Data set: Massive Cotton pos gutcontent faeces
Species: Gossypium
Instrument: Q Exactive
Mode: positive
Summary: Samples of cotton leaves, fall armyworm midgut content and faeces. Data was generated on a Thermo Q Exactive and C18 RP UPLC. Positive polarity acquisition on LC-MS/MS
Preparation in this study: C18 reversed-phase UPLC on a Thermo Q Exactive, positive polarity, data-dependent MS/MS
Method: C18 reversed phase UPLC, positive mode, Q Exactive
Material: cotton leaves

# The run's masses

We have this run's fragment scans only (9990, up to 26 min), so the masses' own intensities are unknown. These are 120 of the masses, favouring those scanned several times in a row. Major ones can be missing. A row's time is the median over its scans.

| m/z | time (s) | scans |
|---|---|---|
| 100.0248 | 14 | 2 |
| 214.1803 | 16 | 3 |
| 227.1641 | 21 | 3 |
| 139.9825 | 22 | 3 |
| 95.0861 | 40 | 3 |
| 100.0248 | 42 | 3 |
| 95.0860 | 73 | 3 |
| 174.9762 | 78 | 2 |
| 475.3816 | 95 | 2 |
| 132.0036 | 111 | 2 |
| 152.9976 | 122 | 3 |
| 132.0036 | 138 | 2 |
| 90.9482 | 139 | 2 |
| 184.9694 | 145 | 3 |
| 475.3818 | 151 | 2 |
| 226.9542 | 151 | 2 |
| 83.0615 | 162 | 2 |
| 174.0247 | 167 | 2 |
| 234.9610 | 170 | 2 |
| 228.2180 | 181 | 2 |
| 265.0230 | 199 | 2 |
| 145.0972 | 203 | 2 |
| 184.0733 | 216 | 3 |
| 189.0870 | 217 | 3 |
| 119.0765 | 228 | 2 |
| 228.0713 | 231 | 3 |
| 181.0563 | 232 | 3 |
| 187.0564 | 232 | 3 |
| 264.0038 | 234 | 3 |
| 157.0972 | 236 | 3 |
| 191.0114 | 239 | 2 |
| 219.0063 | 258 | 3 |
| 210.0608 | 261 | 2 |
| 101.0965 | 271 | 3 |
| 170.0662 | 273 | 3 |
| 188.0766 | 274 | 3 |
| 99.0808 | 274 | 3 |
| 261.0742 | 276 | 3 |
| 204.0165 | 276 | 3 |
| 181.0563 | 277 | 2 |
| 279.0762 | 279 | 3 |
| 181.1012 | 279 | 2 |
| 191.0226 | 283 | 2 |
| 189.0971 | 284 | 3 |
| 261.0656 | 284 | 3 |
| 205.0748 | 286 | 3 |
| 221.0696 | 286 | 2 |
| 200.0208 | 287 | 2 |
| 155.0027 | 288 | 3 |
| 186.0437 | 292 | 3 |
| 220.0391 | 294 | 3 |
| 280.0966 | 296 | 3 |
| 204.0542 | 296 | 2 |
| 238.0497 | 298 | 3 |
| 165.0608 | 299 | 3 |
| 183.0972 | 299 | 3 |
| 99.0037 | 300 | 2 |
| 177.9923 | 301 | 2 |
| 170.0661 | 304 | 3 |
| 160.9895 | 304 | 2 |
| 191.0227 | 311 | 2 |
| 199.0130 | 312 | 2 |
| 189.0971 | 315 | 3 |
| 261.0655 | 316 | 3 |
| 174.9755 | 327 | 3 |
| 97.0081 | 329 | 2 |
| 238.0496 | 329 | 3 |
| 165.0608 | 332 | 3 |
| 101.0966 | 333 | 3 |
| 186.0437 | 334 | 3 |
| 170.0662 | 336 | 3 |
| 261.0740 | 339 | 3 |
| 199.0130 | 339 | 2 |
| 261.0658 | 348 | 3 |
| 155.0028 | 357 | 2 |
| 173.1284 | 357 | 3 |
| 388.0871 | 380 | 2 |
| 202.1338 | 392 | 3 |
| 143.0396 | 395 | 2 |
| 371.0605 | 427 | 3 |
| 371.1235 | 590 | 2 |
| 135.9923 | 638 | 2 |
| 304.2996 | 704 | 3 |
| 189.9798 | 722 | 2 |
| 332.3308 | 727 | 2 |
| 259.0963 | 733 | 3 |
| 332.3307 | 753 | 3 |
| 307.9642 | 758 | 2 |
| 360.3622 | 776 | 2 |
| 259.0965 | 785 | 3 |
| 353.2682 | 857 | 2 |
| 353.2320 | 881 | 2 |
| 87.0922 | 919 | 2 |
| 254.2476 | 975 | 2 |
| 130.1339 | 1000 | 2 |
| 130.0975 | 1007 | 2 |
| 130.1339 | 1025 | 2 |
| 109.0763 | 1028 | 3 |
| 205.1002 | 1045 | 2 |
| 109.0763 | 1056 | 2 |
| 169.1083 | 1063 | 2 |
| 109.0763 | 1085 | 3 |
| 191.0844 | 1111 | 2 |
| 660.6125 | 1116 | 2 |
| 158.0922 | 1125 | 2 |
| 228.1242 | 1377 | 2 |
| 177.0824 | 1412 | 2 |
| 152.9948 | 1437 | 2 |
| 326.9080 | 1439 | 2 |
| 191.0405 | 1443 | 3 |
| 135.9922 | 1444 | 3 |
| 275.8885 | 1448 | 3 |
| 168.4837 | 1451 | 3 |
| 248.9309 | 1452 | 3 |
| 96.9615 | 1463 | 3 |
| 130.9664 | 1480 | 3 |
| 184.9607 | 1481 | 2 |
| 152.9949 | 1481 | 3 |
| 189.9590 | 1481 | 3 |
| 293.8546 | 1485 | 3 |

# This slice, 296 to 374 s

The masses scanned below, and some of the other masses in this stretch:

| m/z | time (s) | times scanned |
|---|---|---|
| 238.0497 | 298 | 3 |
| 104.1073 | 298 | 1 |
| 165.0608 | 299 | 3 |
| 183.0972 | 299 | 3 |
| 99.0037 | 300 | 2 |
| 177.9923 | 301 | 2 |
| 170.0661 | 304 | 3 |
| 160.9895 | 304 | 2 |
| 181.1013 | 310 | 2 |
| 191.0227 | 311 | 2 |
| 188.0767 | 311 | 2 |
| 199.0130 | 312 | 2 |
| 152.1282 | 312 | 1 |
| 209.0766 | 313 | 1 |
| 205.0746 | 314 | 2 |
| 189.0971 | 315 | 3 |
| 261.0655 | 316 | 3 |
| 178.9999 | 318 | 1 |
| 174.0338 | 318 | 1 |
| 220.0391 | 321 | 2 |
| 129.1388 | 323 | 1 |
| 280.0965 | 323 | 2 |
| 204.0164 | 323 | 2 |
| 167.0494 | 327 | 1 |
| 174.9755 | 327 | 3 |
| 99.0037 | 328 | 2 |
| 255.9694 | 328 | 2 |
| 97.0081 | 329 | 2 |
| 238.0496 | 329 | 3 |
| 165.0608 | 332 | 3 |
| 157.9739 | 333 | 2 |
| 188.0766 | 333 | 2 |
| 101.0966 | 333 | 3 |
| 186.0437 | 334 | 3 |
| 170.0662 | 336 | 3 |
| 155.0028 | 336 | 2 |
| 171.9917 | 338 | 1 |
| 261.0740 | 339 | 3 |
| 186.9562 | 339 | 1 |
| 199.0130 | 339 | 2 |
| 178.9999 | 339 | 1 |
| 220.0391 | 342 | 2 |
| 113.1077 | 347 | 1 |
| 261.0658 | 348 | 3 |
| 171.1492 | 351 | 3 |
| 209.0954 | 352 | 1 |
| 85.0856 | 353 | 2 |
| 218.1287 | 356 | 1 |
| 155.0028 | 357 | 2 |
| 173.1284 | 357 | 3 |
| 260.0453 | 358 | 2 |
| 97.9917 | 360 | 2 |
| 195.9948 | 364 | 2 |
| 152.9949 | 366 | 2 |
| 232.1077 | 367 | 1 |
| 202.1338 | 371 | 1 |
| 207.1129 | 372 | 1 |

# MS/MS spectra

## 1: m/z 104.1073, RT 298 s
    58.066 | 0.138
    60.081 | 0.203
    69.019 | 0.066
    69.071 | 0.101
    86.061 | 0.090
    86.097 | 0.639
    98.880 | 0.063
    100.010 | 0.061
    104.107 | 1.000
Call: Ion formula C5H14NO+; adduct and structure open. Estimated probability 1.00.
Peaks:
m/z 58.066 C3H8N+ loss of C2H6O
m/z 60.081 C3H10N+ loss of C2H4O
m/z 69.071 C5H9+ loss of H2O + NH3
m/z 86.097 C5H12N+ loss of H2O
m/z 104.107 C5H14NO+ precursor

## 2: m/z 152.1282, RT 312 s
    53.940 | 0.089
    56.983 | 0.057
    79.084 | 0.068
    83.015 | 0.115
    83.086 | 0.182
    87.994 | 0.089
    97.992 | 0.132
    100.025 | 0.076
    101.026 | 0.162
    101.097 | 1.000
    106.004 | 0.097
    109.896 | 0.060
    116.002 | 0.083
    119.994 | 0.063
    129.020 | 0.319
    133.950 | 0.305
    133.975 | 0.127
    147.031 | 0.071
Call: Formula: undetermined. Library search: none.

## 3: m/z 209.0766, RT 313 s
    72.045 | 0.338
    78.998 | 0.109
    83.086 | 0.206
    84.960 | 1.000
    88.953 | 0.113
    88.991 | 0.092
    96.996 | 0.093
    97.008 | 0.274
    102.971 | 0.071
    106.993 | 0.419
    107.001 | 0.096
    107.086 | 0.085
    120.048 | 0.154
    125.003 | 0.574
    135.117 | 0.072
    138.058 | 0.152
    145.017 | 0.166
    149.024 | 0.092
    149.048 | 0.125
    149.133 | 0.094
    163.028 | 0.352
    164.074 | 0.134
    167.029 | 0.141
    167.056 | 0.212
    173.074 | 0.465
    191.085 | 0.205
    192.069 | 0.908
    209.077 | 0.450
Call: Losses from the precursor: C3H6 to 167.029. By mass alone: 107.086 C8H11+, 83.086 C6H11+, 72.045 C3H6NO+. Formula: undetermined. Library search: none.

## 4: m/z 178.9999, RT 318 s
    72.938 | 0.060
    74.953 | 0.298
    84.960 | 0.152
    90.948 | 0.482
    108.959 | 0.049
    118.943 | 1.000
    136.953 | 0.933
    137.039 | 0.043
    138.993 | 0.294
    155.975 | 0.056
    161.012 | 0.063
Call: Reads as inorganic or metal-containing ion. Estimated probability 0.80.

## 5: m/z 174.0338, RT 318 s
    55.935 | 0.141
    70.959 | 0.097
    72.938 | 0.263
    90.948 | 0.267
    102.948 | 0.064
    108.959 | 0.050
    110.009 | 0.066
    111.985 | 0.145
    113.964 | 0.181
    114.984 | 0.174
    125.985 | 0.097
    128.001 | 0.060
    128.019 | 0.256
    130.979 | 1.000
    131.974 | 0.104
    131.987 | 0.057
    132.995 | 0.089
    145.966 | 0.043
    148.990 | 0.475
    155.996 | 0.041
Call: Reads as inorganic or metal-containing ion. Estimated probability 0.80.

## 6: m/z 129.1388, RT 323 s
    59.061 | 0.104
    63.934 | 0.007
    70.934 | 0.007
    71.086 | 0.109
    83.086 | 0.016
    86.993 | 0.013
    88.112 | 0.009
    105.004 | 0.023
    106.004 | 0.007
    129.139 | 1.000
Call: C7H17N2+; most likely C7H16N2 as [M+H]+. No structure assigned. Estimated probability 0.93.
Peaks:
m/z 59.061 C2H7N2+ loss of C5H10
m/z 71.086 C5H11+ loss of C2H6N2
m/z 83.086 C6H11+ loss of CH6N2
m/z 88.112 C5H14N+ loss of C2H3N
m/z 129.139 C7H17N2+ precursor

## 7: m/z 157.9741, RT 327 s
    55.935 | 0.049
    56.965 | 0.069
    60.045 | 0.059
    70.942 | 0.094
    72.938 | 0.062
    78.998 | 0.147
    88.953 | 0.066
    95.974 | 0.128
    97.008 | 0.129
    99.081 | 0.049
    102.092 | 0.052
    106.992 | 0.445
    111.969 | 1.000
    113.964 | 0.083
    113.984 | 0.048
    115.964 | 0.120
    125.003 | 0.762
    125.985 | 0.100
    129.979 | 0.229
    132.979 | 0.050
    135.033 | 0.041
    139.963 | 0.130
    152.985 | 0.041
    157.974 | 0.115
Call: Reads as inorganic or metal-containing ion. This scan alone may not settle the call. Estimated probability 0.76.

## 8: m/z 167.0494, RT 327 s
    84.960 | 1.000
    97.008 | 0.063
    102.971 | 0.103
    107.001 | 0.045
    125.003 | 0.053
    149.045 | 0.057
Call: Probably not a sample metabolite as such: calcium adduct ion, CaC6H11N2O+. Estimated probability 0.64.

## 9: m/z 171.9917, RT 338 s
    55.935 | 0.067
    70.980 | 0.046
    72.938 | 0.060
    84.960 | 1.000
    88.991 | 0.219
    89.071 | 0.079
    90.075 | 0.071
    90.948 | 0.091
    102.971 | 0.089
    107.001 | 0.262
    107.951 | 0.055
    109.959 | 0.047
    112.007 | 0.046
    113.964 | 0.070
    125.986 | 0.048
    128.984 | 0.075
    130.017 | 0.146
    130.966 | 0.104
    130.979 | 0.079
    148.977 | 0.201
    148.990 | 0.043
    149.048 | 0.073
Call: Probably not a sample metabolite as such: calcium adduct ion, CaC5H5N2ONa+. Estimated probability 0.74.

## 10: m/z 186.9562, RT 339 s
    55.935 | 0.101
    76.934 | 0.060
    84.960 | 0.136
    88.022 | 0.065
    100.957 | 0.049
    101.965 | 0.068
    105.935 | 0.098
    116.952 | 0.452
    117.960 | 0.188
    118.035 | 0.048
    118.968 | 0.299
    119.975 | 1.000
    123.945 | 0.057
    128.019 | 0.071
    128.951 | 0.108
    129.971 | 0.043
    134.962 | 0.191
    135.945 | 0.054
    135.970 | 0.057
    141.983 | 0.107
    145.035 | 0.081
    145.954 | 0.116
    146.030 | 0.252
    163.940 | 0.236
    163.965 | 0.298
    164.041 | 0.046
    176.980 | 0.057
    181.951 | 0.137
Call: Reads as inorganic or metal-containing ion. Estimated probability 0.80.

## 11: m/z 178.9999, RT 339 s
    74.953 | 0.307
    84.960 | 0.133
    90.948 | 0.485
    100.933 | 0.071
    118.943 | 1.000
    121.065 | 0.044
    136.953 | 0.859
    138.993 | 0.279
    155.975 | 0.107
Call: Reads as inorganic or metal-containing ion. Estimated probability 0.80.

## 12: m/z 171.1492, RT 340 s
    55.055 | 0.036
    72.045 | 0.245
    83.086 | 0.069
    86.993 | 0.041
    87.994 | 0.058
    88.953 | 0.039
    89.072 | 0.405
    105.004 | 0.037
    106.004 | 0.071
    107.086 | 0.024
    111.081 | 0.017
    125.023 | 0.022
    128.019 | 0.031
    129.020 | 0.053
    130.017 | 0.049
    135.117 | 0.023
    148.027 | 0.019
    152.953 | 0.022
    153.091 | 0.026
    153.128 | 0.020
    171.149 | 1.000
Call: C9H19N2O+; most likely C9H18N2O as [M+H]+. No structure assigned. Estimated probability 0.91.
Peaks:
m/z 55.055 C4H7+
m/z 72.045 C3H6NO+ loss of C6H13N
m/z 83.086 C6H11+ loss of C3H8N2O
m/z 89.072 C3H9N2O+ loss of C6H10
m/z 107.086 C8H11+
m/z 111.081 C7H11O+ loss of C2H8N2
m/z 171.149 C9H19N2O+ precursor
Possible structures for C9H18N2O [M+H]+ (probability):
3-Cyclohexyl-1,1-dimethylurea, CN(C)C(=O)NC1CCCCC1 0.14
other 0.86

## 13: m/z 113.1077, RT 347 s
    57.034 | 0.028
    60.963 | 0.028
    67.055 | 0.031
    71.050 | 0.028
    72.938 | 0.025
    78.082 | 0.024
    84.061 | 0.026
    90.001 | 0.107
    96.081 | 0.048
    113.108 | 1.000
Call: Losses from the precursor: NH3 to 96.081. By mass alone: 96.081 C6H10N+, 67.055 C5H7+. Formula: undetermined. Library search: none.

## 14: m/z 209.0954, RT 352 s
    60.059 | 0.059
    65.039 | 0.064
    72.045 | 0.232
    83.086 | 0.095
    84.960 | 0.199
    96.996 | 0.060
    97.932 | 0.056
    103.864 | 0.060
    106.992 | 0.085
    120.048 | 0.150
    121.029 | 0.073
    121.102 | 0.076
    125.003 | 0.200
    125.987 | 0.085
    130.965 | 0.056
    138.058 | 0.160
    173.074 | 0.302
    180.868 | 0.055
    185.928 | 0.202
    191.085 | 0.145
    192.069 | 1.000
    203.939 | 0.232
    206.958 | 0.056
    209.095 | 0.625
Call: Losses from the precursor: NH3 to 192.069, H2O to 191.085, 2 H2O to 173.074. Candidate ion formulas, none certain: C7H17N2O3S+, score 0.81. The first would be C7H16N2O3S as [M+H]+. Assuming C7H17N2O3S+: fragment formulas: 192.069 C7H14NO3S+, 191.085 C7H15N2O2S+, 173.074 C7H13N2OS+, 138.058 C4H12NO2S+, 120.048 C4H10NOS+, 96.996 CH5O3S+, 83.086 C6H11+, 72.045 C3H6NO+, 65.039 C5H5+. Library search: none.

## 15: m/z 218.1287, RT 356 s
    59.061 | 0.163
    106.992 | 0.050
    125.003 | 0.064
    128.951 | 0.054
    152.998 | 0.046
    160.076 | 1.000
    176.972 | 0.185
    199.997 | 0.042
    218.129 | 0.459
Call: C12H16N3O+; most likely C12H15N3O as [M+H]+. No structure assigned. Estimated probability 0.74. Likely class: Indoles and derivatives.
Peaks:
m/z 59.061 C2H7N2+
m/z 160.076 C10H10NO+ loss of C2H6N2
m/z 218.129 C12H16N3O+ precursor

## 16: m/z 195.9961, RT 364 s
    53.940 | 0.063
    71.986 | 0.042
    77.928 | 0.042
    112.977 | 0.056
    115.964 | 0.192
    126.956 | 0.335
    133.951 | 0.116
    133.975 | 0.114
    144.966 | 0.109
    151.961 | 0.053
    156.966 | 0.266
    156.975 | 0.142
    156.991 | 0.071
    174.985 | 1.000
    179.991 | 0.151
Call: Reads as inorganic or metal-containing ion. Estimated probability 0.80.

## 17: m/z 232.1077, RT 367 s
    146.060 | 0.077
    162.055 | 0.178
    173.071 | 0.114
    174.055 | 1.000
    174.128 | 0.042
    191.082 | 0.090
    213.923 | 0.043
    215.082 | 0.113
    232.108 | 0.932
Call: Ion formula C12H14N3O2+; adduct and structure open. Estimated probability 0.99.
Peaks:
m/z 146.060 C9H8NO+ loss of C3H6N2O
m/z 162.055 C9H8NO2+ loss of C3H6N2
m/z 173.071 C10H9N2O+ loss of C2H5NO
m/z 174.055 C10H8NO2+ loss of C2H6N2
m/z 191.082 C10H11N2O2+ loss of C2H3N
m/z 215.082 C12H11N2O2+ loss of NH3
m/z 232.108 C12H14N3O2+ precursor

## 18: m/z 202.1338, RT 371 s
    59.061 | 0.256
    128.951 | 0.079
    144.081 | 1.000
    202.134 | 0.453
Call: Ion formula C12H16N3+; adduct and structure open. Estimated probability 1.00. Likely class: Indoles and derivatives.
Peaks:
m/z 59.061 C2H7N2+
m/z 144.081 C10H10N+ loss of C2H6N2
m/z 202.134 C12H16N3+ precursor

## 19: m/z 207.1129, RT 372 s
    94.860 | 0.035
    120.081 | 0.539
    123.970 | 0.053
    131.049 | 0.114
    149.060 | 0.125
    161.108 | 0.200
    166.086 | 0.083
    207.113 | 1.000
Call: C11H15N2O2+; most likely C11H14N2O2 as [M+H]+. No structure assigned. Estimated probability 0.99. Likely class: Carboxylic acids and derivatives.
Peaks:
m/z 120.081 C8H10N+ loss of C3H5NO2
m/z 131.049 C9H7O+ loss of C2H8N2O
m/z 149.060 C9H9O2+ loss of C2H6N2
m/z 161.108 C10H13N2+ loss of CH2O2
m/z 166.086 C9H12NO2+ loss of C2H3N
m/z 207.113 C11H15N2O2+ precursor
Possible structures for C11H14N2O2 [M+H]+ (probability):
CC(=N)NC(Cc1ccccc1)C(=O)O (in silico) 0.20
other 0.80

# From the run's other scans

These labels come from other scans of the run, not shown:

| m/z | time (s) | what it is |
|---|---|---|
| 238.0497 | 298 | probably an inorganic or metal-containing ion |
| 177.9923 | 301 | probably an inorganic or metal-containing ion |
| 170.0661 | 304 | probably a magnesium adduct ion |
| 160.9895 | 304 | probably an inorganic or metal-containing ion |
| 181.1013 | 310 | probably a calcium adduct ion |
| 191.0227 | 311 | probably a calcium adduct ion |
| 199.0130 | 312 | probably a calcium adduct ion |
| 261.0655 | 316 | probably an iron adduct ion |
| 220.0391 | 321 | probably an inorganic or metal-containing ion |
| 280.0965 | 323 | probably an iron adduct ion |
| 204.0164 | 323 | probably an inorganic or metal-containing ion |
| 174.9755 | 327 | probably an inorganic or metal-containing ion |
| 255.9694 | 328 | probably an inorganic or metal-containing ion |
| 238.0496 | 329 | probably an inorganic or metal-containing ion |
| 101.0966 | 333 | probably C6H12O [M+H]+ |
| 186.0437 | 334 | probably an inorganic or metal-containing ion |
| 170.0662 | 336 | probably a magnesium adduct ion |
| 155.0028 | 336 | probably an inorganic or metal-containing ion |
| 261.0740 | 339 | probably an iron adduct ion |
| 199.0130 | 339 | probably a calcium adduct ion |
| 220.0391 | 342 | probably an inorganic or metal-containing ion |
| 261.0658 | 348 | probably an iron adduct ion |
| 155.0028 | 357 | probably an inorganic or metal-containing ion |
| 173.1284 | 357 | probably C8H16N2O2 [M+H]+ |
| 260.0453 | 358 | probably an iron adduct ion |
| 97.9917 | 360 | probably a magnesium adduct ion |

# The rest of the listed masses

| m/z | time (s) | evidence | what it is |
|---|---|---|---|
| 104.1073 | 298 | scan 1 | C5H14NO+ |
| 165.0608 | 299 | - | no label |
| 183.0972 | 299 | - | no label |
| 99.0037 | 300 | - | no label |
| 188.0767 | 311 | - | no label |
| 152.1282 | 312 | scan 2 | no label |
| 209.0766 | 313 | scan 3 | no label |
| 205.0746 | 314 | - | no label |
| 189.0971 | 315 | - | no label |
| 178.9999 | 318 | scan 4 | probably an inorganic or metal-containing ion |
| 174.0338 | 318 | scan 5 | probably an inorganic or metal-containing ion |
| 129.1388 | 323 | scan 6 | probably C7H16N2 [M+H]+ |
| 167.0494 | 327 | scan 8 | probably a calcium adduct ion |
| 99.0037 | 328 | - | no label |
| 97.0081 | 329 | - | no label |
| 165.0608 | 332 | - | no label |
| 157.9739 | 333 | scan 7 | probably an inorganic or metal-containing ion |
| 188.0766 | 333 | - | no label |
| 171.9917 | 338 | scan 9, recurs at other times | probably a calcium adduct ion (perhaps background, or a peak's tail) |
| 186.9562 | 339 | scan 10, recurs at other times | probably an inorganic or metal-containing ion (perhaps background, or a peak's tail) |
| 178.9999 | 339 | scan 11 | probably an inorganic or metal-containing ion |
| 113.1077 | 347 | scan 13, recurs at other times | no label (perhaps background, or a peak's tail) |
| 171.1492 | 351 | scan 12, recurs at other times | probably C9H18N2O [M+H]+ (perhaps background, or a peak's tail) |
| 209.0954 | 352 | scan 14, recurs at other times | no label (perhaps background, or a peak's tail) |
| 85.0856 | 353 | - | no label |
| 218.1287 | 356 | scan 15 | probably C12H15N3O [M+H]+ |
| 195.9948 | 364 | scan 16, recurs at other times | probably an inorganic or metal-containing ion (perhaps background, or a peak's tail) |
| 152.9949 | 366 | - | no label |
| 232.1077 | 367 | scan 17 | C12H14N3O2+ |
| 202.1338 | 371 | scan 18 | C12H16N3+ |
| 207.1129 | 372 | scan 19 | probably C11H14N2O2 [M+H]+ |